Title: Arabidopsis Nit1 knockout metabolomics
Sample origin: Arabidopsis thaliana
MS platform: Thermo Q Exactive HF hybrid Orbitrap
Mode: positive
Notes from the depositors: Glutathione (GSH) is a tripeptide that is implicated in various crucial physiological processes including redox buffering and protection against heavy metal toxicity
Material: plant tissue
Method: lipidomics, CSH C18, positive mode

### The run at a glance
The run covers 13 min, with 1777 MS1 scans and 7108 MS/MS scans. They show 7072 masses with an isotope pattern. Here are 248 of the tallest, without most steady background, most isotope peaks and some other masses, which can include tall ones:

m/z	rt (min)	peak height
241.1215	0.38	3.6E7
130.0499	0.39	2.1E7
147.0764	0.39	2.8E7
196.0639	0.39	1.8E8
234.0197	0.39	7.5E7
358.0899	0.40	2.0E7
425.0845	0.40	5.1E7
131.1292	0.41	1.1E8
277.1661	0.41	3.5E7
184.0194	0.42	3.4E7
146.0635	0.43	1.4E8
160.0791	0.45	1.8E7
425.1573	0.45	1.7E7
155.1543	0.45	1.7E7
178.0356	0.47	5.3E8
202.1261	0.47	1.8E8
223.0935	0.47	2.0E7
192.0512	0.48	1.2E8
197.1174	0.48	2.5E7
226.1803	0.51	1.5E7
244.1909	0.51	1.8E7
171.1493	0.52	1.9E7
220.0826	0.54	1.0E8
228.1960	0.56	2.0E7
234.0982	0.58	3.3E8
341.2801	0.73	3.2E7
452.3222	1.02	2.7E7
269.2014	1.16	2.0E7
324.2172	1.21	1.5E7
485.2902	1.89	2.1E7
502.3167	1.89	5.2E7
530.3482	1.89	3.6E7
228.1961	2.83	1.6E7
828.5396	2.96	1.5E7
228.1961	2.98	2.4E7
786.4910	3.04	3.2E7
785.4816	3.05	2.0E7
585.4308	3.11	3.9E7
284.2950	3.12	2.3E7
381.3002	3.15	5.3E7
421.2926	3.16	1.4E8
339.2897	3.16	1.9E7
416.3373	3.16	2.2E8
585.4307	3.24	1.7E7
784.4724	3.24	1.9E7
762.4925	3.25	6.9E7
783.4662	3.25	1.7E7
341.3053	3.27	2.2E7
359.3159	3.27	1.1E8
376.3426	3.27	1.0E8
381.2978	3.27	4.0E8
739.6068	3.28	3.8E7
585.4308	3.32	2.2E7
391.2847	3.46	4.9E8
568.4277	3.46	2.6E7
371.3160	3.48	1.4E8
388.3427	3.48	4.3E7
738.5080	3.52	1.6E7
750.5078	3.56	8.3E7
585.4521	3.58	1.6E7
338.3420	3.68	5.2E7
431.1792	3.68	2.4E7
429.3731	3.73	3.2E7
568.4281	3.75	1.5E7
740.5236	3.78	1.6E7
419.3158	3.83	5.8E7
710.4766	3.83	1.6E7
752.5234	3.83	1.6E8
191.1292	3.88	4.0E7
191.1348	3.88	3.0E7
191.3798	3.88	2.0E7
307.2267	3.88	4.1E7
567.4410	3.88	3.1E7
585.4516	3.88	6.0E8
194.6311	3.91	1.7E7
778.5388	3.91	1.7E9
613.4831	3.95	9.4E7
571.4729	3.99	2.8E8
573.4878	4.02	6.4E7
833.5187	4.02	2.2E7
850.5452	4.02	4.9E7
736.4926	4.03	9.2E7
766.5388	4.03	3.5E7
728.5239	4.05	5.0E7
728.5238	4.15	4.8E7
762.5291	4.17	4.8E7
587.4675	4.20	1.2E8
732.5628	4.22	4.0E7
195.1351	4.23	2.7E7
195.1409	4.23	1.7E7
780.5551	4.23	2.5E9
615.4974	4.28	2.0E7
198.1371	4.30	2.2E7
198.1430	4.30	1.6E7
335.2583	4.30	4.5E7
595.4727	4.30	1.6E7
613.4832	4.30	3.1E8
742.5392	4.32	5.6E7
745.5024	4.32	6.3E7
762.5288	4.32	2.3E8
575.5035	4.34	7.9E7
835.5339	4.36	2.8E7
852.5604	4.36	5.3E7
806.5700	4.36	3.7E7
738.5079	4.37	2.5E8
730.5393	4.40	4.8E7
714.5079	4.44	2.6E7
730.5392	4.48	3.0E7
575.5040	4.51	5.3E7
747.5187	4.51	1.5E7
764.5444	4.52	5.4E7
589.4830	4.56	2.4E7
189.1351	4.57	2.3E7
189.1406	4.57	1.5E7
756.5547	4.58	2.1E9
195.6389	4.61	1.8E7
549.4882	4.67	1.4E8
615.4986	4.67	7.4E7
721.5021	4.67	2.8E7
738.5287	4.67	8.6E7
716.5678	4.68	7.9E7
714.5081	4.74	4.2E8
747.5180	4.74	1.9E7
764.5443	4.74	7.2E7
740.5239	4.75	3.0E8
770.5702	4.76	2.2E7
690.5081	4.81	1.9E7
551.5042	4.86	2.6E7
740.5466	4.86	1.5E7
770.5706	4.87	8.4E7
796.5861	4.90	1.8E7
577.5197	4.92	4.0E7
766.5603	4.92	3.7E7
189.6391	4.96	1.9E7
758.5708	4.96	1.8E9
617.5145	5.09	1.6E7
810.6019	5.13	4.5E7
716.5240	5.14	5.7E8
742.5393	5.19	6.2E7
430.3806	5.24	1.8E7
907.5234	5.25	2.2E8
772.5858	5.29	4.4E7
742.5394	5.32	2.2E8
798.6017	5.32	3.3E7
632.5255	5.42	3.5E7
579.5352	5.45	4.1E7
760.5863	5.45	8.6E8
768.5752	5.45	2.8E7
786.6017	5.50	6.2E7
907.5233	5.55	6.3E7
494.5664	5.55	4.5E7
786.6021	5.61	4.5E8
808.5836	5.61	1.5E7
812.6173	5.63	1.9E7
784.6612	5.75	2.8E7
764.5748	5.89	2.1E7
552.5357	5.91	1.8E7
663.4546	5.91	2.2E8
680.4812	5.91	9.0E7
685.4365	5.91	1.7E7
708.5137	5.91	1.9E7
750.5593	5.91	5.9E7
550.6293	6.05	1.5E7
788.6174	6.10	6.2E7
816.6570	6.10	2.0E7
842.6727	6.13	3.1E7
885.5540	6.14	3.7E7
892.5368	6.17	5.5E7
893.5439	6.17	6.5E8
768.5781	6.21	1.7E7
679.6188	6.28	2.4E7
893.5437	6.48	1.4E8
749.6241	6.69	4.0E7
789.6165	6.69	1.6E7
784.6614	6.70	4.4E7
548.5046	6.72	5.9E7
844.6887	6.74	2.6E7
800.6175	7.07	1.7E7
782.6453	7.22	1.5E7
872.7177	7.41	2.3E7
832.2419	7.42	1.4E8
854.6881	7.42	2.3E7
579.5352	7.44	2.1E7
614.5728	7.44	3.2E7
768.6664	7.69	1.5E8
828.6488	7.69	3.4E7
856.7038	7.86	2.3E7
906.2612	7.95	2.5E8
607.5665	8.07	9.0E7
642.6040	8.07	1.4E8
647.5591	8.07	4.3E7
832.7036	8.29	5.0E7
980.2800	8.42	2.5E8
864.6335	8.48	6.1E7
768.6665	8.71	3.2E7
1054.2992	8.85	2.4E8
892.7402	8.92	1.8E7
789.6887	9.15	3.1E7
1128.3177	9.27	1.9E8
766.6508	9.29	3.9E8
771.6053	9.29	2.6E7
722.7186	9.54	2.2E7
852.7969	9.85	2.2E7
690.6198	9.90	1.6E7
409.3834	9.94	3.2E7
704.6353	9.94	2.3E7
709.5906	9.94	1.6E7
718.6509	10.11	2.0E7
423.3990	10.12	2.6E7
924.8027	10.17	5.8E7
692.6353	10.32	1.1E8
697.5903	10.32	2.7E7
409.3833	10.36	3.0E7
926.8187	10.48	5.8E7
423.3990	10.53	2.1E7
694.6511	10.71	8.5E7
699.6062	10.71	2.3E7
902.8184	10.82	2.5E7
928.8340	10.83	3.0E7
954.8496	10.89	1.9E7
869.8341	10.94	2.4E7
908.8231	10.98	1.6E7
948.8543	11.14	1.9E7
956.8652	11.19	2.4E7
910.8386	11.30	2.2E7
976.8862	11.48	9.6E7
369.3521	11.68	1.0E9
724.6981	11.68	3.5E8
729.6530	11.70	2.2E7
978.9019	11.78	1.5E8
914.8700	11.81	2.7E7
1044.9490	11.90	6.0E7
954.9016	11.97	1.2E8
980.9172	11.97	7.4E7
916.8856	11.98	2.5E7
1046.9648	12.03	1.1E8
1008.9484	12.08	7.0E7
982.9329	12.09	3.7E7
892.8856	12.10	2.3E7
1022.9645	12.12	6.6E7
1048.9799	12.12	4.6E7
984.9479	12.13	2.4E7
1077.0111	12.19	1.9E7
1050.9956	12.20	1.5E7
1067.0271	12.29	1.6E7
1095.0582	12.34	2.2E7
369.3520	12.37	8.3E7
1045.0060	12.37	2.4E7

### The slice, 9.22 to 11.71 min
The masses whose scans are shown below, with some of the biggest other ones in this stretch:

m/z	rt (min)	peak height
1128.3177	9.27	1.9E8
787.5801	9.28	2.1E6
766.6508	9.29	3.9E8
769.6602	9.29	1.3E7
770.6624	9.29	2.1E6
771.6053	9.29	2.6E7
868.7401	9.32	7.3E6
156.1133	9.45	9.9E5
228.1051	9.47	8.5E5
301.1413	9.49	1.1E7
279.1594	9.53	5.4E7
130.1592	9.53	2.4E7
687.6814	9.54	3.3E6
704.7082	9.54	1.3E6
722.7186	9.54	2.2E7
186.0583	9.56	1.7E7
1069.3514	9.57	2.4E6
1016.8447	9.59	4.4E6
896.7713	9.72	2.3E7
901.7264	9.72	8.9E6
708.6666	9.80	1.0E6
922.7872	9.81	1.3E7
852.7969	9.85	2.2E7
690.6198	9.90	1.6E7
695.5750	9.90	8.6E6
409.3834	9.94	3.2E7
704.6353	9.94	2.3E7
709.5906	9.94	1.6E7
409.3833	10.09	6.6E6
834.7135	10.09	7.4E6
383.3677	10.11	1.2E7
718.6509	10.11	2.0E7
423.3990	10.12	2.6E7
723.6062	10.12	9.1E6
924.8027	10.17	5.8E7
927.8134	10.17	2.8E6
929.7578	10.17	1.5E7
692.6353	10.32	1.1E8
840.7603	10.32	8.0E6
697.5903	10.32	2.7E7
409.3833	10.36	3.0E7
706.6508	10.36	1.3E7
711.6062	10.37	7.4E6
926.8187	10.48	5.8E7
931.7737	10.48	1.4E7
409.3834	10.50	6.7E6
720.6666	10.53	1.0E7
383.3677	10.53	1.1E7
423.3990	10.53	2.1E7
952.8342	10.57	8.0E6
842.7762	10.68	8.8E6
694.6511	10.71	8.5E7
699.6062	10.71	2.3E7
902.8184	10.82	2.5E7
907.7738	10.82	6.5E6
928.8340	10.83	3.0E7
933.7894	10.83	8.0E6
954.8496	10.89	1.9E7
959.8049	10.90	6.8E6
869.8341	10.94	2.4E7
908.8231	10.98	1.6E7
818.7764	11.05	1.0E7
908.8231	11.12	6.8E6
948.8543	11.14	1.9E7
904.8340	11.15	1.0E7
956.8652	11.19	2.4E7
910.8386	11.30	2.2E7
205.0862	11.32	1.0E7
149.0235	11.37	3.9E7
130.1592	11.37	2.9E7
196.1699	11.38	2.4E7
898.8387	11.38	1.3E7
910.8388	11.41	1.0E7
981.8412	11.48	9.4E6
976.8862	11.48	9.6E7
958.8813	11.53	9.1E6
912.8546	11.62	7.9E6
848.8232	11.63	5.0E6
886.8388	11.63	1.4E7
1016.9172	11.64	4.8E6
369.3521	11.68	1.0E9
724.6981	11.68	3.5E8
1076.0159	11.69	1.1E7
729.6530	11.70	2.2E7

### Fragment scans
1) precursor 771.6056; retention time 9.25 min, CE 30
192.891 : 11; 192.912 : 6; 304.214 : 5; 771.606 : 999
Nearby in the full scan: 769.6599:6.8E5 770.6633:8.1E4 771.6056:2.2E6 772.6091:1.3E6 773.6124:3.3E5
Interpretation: Ion formula probably C53H80NaO2+. This ion alone may not settle the call.

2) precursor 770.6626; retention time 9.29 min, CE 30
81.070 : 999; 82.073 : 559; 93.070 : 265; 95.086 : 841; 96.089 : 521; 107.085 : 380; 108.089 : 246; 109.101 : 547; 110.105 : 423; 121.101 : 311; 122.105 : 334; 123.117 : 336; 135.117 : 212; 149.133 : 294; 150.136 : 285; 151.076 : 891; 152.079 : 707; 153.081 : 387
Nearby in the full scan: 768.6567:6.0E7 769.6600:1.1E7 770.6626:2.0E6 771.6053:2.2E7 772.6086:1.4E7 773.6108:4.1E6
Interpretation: By mass alone: 151.076 C9H11O2+, 149.133 C11H17+, 135.117 C10H15+, 123.117 C9H15+, 109.101 C8H13+, 107.085 C8H11+, 95.086 C7H11+, 93.070 C7H9+, 81.070 C6H9+.

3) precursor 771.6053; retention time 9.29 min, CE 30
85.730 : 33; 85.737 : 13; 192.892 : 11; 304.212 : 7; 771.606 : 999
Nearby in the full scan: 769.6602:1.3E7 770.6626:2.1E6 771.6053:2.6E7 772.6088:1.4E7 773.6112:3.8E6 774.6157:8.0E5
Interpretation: Ion formula probably C53H80NaO2+. This ion alone may not settle the call.

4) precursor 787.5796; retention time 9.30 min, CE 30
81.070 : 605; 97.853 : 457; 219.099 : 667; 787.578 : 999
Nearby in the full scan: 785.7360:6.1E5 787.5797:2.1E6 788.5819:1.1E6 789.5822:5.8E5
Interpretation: Comes out with scan 1, and together they fit one molecule, C53H80O2, as [M+Na]+ there and [M+K]+ here. That would make the ion C53H80KO2+.

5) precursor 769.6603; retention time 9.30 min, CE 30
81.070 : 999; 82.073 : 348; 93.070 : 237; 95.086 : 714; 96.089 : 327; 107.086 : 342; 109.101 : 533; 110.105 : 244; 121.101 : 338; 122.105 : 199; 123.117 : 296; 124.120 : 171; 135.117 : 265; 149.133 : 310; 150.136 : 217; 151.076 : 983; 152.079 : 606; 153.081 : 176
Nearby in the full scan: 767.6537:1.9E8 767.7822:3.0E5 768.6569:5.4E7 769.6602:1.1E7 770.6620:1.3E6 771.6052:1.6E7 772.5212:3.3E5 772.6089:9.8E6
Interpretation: By mass alone: 151.076 C9H11O2+, 149.133 C11H17+, 135.117 C10H15+, 123.117 C9H15+, 109.101 C8H13+, 107.086 C8H11+, 95.086 C7H11+, 93.070 C7H9+, 81.070 C6H9+.

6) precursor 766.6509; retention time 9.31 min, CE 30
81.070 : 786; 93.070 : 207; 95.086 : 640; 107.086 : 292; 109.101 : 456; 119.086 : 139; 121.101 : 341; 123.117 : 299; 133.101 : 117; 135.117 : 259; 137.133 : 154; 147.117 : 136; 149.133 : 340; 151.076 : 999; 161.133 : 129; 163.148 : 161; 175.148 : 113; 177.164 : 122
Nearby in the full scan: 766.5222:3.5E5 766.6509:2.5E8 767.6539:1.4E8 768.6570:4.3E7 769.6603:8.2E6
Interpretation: Elutes with scan 1, and together they fit one molecule, C53H80O2, as [M+Na]+ there and [M+NH4]+ here. [M+NH4]+ of C53H80O2; best candidate, uncertain: Plastoquinone, CC(C)=CCCC(C)=CCCC(C)=CCCC(C)=CCCC(C)=CCCC(C)=CCCC(C)=CCCC(C)=CCCC(C)=CCC1=CC(=O)C(C)=C(C)C1=O. Estimated probability 0.67. Likely class: Prenol lipids.
Fragment ions:
  81.070 = C6H9+
  93.070 = C7H9+
  95.086 = C7H11+
  107.086 = C8H11+
  109.101 = C8H13+
  119.086 = C9H11+
  123.117 = C9H15+
  133.101 = C10H13+
  135.117 = C10H15+
  137.133 = C10H17+
  147.117 = C11H15+
  149.133 = C11H17+
  151.076 = C9H11O2+
  161.133 = C12H17+
  163.148 = C12H19+
  175.148 = C13H19+
  177.164 = C13H21+
Candidates for C53H80O2 [M+NH4]+, with the chance of each:
  Plastoquinone, CC(C)=CCCC(C)=CCCC(C)=CCCC(C)=CCCC(C)=CCCC(C)=CCCC(C)=CCCC(C)=CCCC(C)=CCC1=CC(=O)C(C)=C(C)C1=O 0.67
  not listed 0.33

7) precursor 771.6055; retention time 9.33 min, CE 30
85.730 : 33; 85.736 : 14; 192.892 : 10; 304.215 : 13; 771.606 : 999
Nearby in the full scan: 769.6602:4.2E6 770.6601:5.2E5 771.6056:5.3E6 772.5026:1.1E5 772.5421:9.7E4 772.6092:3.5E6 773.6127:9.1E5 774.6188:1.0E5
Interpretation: Elutes with scan 6, and the two masses fit one molecule, C53H80O2, as [M+NH4]+ there and [M+Na]+ here. So this ion is probably C53H80NaO2+.

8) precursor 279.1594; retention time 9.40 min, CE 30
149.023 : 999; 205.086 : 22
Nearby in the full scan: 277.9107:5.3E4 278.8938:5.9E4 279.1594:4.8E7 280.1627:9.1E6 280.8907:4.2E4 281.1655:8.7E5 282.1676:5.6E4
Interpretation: [M+H]+ of C16H22O4; a weak lead is Dibutyl phthalate, CCCCOC(=O)c1ccccc1C(=O)OCCCC or something close to it. Estimated probability 0.59. Likely class: Benzene and substituted derivatives.
Fragment ions:
  149.023 = C8H5O3+ (C8H18O lost)
Candidates for C16H22O4 [M+H]+, with the chance of each:
  Dibutyl phthalate, CCCCOC(=O)c1ccccc1C(=O)OCCCC 0.44
  Diisobutyl phthalate, CC(C)COC(=O)c1ccccc1C(=O)OCC(C)C 0.06
  Octyl hydrogen phthalate, CCCCCCCCOC(=O)c1ccccc1C(=O)O 0.05
  not listed 0.45

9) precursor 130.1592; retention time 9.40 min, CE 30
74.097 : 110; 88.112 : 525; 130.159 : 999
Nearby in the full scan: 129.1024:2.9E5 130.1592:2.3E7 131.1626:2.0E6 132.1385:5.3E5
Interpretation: Ion formula C8H20N+; adduct and structure open. Estimated probability 1.00. Likely class: Organonitrogen compounds.
Fragment ions:
  74.097 = C4H12N+ (C4H8 lost)
  88.112 = C5H14N+ (C3H6 lost)
  130.159 = C8H20N+ (precursor)

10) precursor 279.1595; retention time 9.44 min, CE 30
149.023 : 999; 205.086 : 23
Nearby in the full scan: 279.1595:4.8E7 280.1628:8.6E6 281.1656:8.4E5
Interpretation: [M+H]+ of C16H22O4; a weak lead is Dibutyl phthalate, CCCCOC(=O)c1ccccc1C(=O)OCCCC or something close to it. Estimated probability 0.57. Likely class: Benzene and substituted derivatives.
Fragment ions:
  149.023 = C8H5O3+ (C8H18O lost)
Candidates for C16H22O4 [M+H]+, with the chance of each:
  Dibutyl phthalate, CCCCOC(=O)c1ccccc1C(=O)OCCCC 0.44
  Diisobutyl phthalate, CC(C)COC(=O)c1ccccc1C(=O)OCC(C)C 0.06
  Octyl hydrogen phthalate, CCCCCCCCOC(=O)c1ccccc1C(=O)O 0.05
  not listed 0.45

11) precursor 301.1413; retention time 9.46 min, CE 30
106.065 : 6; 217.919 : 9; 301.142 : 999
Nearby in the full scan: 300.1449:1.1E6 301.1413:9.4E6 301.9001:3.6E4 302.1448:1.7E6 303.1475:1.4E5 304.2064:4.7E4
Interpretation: Ion formula C16H22NaO4+; adduct and structure open. A better scan would help confirm this.

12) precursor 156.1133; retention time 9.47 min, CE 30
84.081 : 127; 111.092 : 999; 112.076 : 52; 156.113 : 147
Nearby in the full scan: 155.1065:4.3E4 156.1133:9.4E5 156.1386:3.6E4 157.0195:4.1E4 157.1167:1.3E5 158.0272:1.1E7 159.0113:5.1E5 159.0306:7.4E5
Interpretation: Likely formula C7H13N3O ([M+H]+, ion C7H14N3O+). Estimated probability 0.71. Likely class: Carboxylic acids and derivatives.
Fragment ions:
  84.081 = C5H10N+ (C2H4N2O lost)
  111.092 = C6H11N2+ (CH3NO lost)
  112.076 = C6H10NO+ (CH4N2 lost)
  156.113 = C7H14N3O+ (precursor)

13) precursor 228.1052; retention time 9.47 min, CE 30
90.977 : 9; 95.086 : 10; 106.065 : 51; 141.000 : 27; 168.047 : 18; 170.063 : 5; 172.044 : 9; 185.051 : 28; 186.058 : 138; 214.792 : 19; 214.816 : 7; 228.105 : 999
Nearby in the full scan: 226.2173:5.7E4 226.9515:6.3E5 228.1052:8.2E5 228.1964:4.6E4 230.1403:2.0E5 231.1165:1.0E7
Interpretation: Neutral losses: C3H6 to 186.058. Tentative formulas, best first: C11H18NO2S+ 0.62. If right, neutral C11H17NO2S, [M+H]+. If C11H18NO2S+: assigned ions: 186.058 C8H12NO2S+, 172.044 C7H10NO2S+, 168.047 C8H10NOS+, 141.000 C6H5O2S+, 106.065 C7H8N+, 95.086 C7H11+.

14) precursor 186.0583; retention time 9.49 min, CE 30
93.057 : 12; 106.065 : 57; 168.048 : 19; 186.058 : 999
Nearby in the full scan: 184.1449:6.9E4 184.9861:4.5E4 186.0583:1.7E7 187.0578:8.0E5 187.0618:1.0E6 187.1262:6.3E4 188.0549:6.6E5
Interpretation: Ion formula probably C8H12NO2S+. The call may need more than this one scan. Estimated probability 0.81.
Fragment ions:
  93.057 = C6H7N+•
  106.065 = C7H8N+ (CH4O2S lost)
  168.048 = C8H10NOS+ (H2O lost)
  186.058 = C8H12NO2S+ (precursor)

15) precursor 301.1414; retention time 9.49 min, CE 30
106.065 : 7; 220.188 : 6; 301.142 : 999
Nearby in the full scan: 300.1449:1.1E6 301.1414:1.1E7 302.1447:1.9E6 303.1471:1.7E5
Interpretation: Ion formula C16H22NaO4+; adduct and structure open. A better scan would help confirm this.

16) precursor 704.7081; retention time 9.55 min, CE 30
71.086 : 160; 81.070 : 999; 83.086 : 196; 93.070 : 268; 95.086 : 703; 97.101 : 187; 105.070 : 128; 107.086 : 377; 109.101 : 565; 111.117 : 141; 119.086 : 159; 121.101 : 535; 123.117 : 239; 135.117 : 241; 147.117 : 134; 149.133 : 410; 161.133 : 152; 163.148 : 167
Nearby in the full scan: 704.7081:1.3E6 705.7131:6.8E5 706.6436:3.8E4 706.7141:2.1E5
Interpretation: Tentative formulas, best first: C50H90N+ 0.88. If right, neutral C50H86, [M+NH4]+. If C50H90N+: fragment formulas: 163.148 C12H19+, 161.133 C12H17+, 149.133 C11H17+, 147.117 C11H15+, 135.117 C10H15+, 123.117 C9H15+, 119.086 C9H11+, 111.117 C8H15+, 109.101 C8H13+, 107.086 C8H11+, 105.070 C8H9+, 97.101 C7H13+, 95.086 C7H11+, 93.070 C7H9+, 83.086 C6H11+, 81.070 C6H9+, 71.086 C5H11+.

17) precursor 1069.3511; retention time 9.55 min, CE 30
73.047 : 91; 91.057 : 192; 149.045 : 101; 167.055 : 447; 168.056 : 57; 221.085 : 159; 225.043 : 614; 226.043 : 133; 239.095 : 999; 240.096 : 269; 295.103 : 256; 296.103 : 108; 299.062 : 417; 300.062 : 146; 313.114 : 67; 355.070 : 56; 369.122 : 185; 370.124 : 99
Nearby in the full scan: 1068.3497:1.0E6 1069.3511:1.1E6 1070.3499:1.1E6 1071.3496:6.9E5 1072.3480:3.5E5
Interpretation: Likely siloxane background ion. Estimated probability 0.95.

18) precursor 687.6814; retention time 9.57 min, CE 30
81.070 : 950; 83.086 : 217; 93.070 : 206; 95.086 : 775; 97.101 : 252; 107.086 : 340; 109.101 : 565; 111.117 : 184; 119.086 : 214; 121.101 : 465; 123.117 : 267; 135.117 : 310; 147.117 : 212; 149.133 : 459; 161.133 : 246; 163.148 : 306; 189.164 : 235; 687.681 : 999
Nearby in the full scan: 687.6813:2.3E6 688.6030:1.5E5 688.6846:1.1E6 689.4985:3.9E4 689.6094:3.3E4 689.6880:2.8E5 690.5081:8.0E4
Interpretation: Tentative formulas, best first: C50H87+ 0.89. If right, neutral C50H86, [M+H]+. If C50H87+: peaks explained: 189.164 C14H21+, 163.148 C12H19+, 161.133 C12H17+, 149.133 C11H17+, 147.117 C11H15+, 135.117 C10H15+, 123.117 C9H15+, 119.086 C9H11+, 111.117 C8H15+, 109.101 C8H13+, 107.086 C8H11+, 97.101 C7H13+, 95.086 C7H11+, 93.070 C7H9+, 83.086 C6H11+, 81.070 C6H9+.

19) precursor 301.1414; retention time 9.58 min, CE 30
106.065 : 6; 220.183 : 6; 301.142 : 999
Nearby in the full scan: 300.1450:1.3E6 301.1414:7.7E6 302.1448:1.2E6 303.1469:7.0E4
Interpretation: Ion formula C16H22NaO4+; adduct and structure open. A better scan would help confirm this.

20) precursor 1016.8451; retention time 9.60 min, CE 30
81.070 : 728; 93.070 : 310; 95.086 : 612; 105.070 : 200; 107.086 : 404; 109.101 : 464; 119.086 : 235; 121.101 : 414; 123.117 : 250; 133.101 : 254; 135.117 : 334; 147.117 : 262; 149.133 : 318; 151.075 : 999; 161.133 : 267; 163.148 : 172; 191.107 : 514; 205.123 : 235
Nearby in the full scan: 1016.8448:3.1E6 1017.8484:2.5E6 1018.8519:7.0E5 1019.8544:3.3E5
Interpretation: By mass alone: 163.148 C12H19+, 161.133 C12H17+, 151.075 C9H11O2+, 149.133 C11H17+, 147.117 C11H15+, 135.117 C10H15+, 133.101 C10H13+, 123.117 C9H15+, 119.086 C9H11+, 109.101 C8H13+, 107.086 C8H11+, 105.070 C8H9+, 95.086 C7H11+, 93.070 C7H9+, 81.070 C6H9+.

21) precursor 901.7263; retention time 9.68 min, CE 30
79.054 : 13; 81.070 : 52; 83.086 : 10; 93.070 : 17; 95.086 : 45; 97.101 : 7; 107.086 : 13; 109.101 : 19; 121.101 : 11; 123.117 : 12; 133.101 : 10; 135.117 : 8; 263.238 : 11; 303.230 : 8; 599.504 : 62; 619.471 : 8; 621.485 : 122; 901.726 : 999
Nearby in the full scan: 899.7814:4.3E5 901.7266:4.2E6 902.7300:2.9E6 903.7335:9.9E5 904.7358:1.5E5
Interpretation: Ion formula probably C57H98NaO6+.
Fragment ions:
  79.054 = C6H7+
  81.070 = C6H9+
  83.086 = C6H11+
  93.070 = C7H9+
  95.086 = C7H11+
  97.101 = C7H13+
  107.086 = C8H11+
  109.101 = C8H13+
  123.117 = C9H15+
  133.101 = C10H13+
  135.117 = C10H15+
  263.238 = C18H31O+
  303.230 = C18H32NaO2+
  599.504 = C39H67O4+
  621.485 = C39H66NaO4+
  901.726 = C57H98NaO6+ (precursor)

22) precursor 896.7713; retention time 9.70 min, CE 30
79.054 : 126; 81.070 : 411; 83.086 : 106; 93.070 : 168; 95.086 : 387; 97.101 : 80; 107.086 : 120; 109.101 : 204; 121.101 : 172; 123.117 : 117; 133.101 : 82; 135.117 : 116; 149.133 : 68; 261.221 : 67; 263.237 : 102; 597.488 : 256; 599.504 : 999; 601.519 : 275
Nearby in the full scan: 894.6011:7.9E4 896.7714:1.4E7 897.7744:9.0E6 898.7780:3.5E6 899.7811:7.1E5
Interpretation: [M+NH4]+ of TG 54:6, C57H98O6 (rule-based lipid annotation).
Fragment ions:
  79.054 = C6H7+
  81.070 = C6H9+
  83.086 = C6H11+
  93.070 = C7H9+
  95.086 = C7H11+
  97.101 = C7H13+
  107.086 = C8H11+
  109.101 = C8H13+
  123.117 = C9H15+
  133.101 = C10H13+
  135.117 = C10H15+
  149.133 = C11H17+
  261.221 = C18H29O+
  263.237 = C18H31O+
  597.488 = C39H65O4+
  599.504 = C39H67O4+
  601.519 = C39H69O4+

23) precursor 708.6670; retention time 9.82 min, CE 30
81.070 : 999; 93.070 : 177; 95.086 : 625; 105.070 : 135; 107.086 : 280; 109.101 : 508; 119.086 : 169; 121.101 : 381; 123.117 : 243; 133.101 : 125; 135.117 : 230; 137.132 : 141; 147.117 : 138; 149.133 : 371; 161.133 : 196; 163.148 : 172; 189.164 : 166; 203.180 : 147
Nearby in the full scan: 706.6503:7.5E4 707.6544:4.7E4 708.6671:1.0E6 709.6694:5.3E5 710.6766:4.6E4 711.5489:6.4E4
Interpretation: Likely formula C48H82O2 ([M+NH4]+, ion C48H86NO2+). Estimated probability 0.81.
Fragment ions:
  81.070 = C6H9+
  93.070 = C7H9+
  95.086 = C7H11+
  105.070 = C8H9+
  107.086 = C8H11+
  109.101 = C8H13+
  119.086 = C9H11+
  123.117 = C9H15+
  133.101 = C10H13+
  135.117 = C10H15+
  137.132 = C10H17+
  147.117 = C11H15+
  149.133 = C11H17+
  161.133 = C12H17+
  163.148 = C12H19+
  189.164 = C14H21+
  203.180 = C15H23+

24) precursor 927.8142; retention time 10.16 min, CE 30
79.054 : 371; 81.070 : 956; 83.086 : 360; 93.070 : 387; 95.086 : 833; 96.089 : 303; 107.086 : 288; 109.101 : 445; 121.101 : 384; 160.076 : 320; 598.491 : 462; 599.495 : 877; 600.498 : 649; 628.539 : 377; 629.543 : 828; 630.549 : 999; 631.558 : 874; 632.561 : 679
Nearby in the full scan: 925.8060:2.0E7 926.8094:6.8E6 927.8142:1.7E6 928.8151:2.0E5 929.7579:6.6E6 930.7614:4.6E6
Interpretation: By mass alone: 160.076 C10H10NO+, 109.101 C8H13+, 107.086 C8H11+, 95.086 C7H11+, 93.070 C7H9+, 83.086 C6H11+, 81.070 C6H9+, 79.054 C6H7+. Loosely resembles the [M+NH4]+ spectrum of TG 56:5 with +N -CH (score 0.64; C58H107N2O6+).

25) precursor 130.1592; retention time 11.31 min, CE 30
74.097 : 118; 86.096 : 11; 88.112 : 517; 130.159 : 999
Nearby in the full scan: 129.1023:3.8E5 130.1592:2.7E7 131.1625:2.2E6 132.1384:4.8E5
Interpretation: Ion formula C8H20N+; adduct and structure open. Estimated probability 1.00. Likely class: Organonitrogen compounds.
Fragment ions:
  74.097 = C4H12N+ (C4H8 lost)
  88.112 = C5H14N+ (C3H6 lost)
  130.159 = C8H20N+ (precursor)

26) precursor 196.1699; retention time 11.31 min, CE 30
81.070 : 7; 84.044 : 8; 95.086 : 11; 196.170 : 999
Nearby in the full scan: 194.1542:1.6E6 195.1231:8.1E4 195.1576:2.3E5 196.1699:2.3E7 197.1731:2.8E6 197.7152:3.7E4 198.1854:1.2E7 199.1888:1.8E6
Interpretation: Ion formula C12H22NO+; adduct and structure open. Estimated probability 1.00.
Fragment ions:
  81.070 = C6H9+ (C6H13NO lost)
  84.044 = C4H6NO+ (C8H16 lost)
  95.086 = C7H11+ (C5H11NO lost)
  196.170 = C12H22NO+ (precursor)

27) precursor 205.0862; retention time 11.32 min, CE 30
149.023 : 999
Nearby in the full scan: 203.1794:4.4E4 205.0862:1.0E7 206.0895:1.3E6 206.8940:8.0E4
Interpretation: Ion formula C12H13O3+; adduct and structure open. Estimated probability 0.97.
Fragment ions:
  149.023 = C8H5O3+ (C4H8 lost)

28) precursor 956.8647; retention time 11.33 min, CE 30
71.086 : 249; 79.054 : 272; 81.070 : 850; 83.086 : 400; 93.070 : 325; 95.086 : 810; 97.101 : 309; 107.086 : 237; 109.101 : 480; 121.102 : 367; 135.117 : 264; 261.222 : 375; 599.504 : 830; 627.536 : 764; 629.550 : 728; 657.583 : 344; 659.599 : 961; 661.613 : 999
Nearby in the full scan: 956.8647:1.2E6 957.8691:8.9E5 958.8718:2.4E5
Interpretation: Lipid: TG 58:4 (C61H110O6, [M+NH4]+). Only the total of carbons and double bonds is known.
Fragment ions:
  71.086 = C5H11+
  79.054 = C6H7+
  81.070 = C6H9+
  83.086 = C6H11+
  93.070 = C7H9+
  95.086 = C7H11+
  97.101 = C7H13+
  107.086 = C8H11+
  109.101 = C8H13+
  135.117 = C10H15+
  261.222 = C18H29O+
  599.504 = C39H67O4+
  627.536 = C41H71O4+
  629.550 = C41H73O4+
  657.583 = C43H77O4+
  659.599 = C43H79O4+
  661.613 = C43H81O4+

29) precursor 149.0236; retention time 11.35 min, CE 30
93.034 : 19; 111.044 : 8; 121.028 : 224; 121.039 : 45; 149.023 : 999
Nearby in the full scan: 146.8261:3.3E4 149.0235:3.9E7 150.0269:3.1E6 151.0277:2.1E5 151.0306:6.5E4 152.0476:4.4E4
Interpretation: Ion formula C8H5O3+; adduct and structure open. Estimated probability 1.00.
Fragment ions:
  93.034 = C6H5O+ (C2O2 lost)
  121.028 = C7H5O2+ (CO lost)
  149.023 = C8H5O3+ (precursor)

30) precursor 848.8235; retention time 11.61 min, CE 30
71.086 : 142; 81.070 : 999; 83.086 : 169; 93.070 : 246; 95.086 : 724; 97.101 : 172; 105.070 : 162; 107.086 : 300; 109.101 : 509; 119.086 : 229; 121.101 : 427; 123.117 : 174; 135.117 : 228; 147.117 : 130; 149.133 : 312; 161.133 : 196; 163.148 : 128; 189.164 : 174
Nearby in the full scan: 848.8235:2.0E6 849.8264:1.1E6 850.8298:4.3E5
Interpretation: Likely formula C58H102O2 ([M+NH4]+, ion C58H106NO2+). Estimated probability 0.78.
Fragment ions:
  71.086 = C5H11+
  81.070 = C6H9+
  83.086 = C6H11+
  93.070 = C7H9+
  95.086 = C7H11+
  97.101 = C7H13+
  105.070 = C8H9+
  107.086 = C8H11+
  109.101 = C8H13+
  119.086 = C9H11+
  123.117 = C9H15+
  135.117 = C10H15+
  147.117 = C11H15+
  149.133 = C11H17+
  161.133 = C12H17+
  163.148 = C12H19+
  189.164 = C14H21+

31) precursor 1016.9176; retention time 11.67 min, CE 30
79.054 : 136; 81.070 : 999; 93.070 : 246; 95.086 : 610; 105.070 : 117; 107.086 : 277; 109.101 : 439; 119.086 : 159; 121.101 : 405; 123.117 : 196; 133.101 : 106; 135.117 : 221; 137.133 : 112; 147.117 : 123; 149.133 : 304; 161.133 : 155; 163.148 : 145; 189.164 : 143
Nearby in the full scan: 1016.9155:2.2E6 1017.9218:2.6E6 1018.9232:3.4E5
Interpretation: By mass alone: 163.148 C12H19+, 161.133 C12H17+, 149.133 C11H17+, 147.117 C11H15+, 137.133 C10H17+, 135.117 C10H15+, 133.101 C10H13+, 123.117 C9H15+, 119.086 C9H11+, 109.101 C8H13+, 107.086 C8H11+, 105.070 C8H9+, 95.086 C7H11+, 93.070 C7H9+, 81.070 C6H9+, 79.054 C6H7+.

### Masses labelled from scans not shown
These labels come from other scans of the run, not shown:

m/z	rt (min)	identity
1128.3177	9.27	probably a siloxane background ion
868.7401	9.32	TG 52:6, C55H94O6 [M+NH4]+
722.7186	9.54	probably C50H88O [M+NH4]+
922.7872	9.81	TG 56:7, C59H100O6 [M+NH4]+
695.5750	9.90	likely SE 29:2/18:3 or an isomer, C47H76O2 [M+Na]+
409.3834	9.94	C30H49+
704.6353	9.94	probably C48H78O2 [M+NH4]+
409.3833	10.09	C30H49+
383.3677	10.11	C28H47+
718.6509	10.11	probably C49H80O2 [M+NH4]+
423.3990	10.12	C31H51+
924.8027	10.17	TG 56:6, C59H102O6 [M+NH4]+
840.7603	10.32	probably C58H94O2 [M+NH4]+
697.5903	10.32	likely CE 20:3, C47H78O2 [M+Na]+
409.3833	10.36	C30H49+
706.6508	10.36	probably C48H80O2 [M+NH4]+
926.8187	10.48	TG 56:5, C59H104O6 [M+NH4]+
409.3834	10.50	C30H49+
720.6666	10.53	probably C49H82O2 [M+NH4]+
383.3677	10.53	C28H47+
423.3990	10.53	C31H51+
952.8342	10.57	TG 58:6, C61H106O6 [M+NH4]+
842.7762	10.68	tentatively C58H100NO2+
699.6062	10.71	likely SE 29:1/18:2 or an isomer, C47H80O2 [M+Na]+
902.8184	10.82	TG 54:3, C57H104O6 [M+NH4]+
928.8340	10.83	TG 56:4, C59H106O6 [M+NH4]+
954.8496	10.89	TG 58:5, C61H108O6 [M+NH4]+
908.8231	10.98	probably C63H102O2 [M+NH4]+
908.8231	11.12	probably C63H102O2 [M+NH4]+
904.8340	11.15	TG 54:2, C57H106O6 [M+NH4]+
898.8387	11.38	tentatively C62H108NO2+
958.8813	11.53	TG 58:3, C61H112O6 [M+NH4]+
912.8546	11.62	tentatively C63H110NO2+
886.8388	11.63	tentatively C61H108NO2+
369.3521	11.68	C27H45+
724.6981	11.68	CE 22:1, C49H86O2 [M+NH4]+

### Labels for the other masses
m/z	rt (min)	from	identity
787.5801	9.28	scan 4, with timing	probably [M+K]+ of the molecule that gives 766.6508 (tentatively Plastoquinone)
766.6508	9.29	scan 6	tentatively Plastoquinone, C53H80O2 [M+NH4]+
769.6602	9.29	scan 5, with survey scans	probably an isotope peak of 766.6508
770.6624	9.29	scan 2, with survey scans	probably an isotope peak of 766.6508
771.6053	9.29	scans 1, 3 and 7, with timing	probably [M+Na]+ of the molecule that gives 766.6508 (tentatively Plastoquinone)
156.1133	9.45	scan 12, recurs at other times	probably C7H13N3O [M+H]+ (perhaps background, or a peak's tail)
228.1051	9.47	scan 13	not assigned
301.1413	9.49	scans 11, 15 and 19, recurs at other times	probably C16H22NaO4+ (perhaps background, or a peak's tail)
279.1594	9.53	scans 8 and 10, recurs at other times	tentatively Dibutyl phthalate or an isomer, C16H22O4 [M+H]+, usually a lab contaminant (perhaps background, or a peak's tail)
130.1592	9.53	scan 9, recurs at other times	C8H20N+ (perhaps background, or a peak's tail)
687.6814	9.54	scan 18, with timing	probably [M+H-H2O]+ of the molecule that gives 722.7186 (C50H88O)
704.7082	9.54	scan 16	not assigned
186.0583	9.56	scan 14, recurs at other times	tentatively C8H12NO2S+ (perhaps background, or a peak's tail)
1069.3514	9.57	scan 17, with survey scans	probably an isotope peak of 1068.3503
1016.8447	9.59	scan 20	not assigned
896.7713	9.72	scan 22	TG 54:6, C57H98O6 [M+NH4]+
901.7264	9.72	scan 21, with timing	probably [M+Na]+ of the molecule that gives 896.7713 (TG 54:6)
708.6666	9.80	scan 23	probably C48H82O2 [M+NH4]+
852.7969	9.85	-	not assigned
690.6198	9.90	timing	probably [M+NH4]+ of the molecule that gives 695.5750 (likely SE 29:2/18:3 or an isomer)
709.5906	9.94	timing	probably [M+Na]+ of the molecule that gives 704.6353 (C48H78O2)
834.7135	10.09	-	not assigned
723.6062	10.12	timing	probably [M+Na]+ of the molecule that gives 718.6509 (C49H80O2)
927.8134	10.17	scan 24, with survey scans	probably an isotope peak of 924.8027
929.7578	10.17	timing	probably [M+Na]+ of the molecule that gives 924.8027 (TG 56:6)
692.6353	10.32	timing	probably [M+NH4]+ of the molecule that gives 697.5903 (likely CE 20:3)
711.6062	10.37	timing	probably [M+Na]+ of the molecule that gives 706.6508 (C48H80O2)
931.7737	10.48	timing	probably [M+Na]+ of the molecule that gives 926.8187 (TG 56:5)
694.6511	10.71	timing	probably [M+NH4]+ of the molecule that gives 699.6062 (likely SE 29:1/18:2 or an isomer)
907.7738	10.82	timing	probably [M+Na]+ of the molecule that gives 902.8184 (TG 54:3)
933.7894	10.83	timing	probably [M+Na]+ of the molecule that gives 928.8340 (TG 56:4)
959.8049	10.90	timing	probably [M+Na]+ of the molecule that gives 954.8496 (TG 58:5)
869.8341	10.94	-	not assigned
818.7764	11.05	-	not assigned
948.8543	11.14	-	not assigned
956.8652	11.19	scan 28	TG 58:4, C61H110O6 [M+NH4]+
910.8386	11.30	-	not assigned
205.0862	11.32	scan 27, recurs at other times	C12H13O3+ (perhaps background, or a peak's tail)
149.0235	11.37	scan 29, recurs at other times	C8H5O3+ (perhaps background, or a peak's tail)
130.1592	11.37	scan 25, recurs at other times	C8H20N+ (perhaps background, or a peak's tail)
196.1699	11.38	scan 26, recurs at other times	C12H22NO+ (perhaps background, or a peak's tail)
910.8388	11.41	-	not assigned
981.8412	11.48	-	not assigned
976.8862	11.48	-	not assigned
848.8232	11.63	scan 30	probably C58H102O2 [M+NH4]+
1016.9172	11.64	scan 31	not assigned
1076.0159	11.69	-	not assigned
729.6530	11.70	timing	probably [M+Na]+ of the molecule that gives 724.6981 (CE 22:1)

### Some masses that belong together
- At 9.29 min, 3 masses probably come from one molecule, tentatively Plastoquinone (C53H80O2): 766.6508 [M+NH4]+, 771.6053 [M+Na]+ and 787.5801 [M+K]+.
- At 9.54 min, 2 masses probably come from one molecule, C50H88O: 722.7186 [M+NH4]+ and 687.6814 [M+H-H2O]+.
- At 9.72 min, 2 masses probably come from one molecule, TG 54:6 (C57H98O6): 896.7713 [M+NH4]+ and 901.7264 [M+Na]+.
- At 9.90 min, 2 masses probably come from one molecule, likely SE 29:2/18:3 or an isomer (C47H76O2): 695.5750 [M+Na]+ and 690.6198 [M+NH4]+.
- At 9.94 min, 2 masses probably come from one molecule, C48H78O2: 704.6353 [M+NH4]+ and 709.5906 [M+Na]+.
- At 10.11 min, 2 masses probably come from one molecule, C49H80O2: 718.6509 [M+NH4]+ and 723.6062 [M+Na]+.
- At 10.17 min, 2 masses probably come from one molecule, TG 56:6 (C59H102O6): 924.8027 [M+NH4]+ and 929.7578 [M+Na]+.
- At 10.32 min, 2 masses probably come from one molecule, likely CE 20:3 (C47H78O2): 697.5903 [M+Na]+ and 692.6353 [M+NH4]+.
- At 10.36 min, 2 masses probably come from one molecule, C48H80O2: 706.6508 [M+NH4]+ and 711.6062 [M+Na]+.
- At 10.48 min, 2 masses probably come from one molecule, TG 56:5 (C59H104O6): 926.8187 [M+NH4]+ and 931.7737 [M+Na]+.
- At 10.71 min, 2 masses probably come from one molecule, likely SE 29:1/18:2 or an isomer (C47H80O2): 699.6062 [M+Na]+ and 694.6511 [M+NH4]+.
- At 10.82 min, 2 masses probably come from one molecule, TG 54:3 (C57H104O6): 902.8184 [M+NH4]+ and 907.7738 [M+Na]+.
- At 10.83 min, 2 masses probably come from one molecule, TG 56:4 (C59H106O6): 928.8340 [M+NH4]+ and 933.7894 [M+Na]+.
- At 10.89 min, 2 masses probably come from one molecule, TG 58:5 (C61H108O6): 954.8496 [M+NH4]+ and 959.8049 [M+Na]+.
- At 11.68 min, 2 masses probably come from one molecule, CE 22:1 (C49H86O2): 724.6981 [M+NH4]+ and 729.6530 [M+Na]+.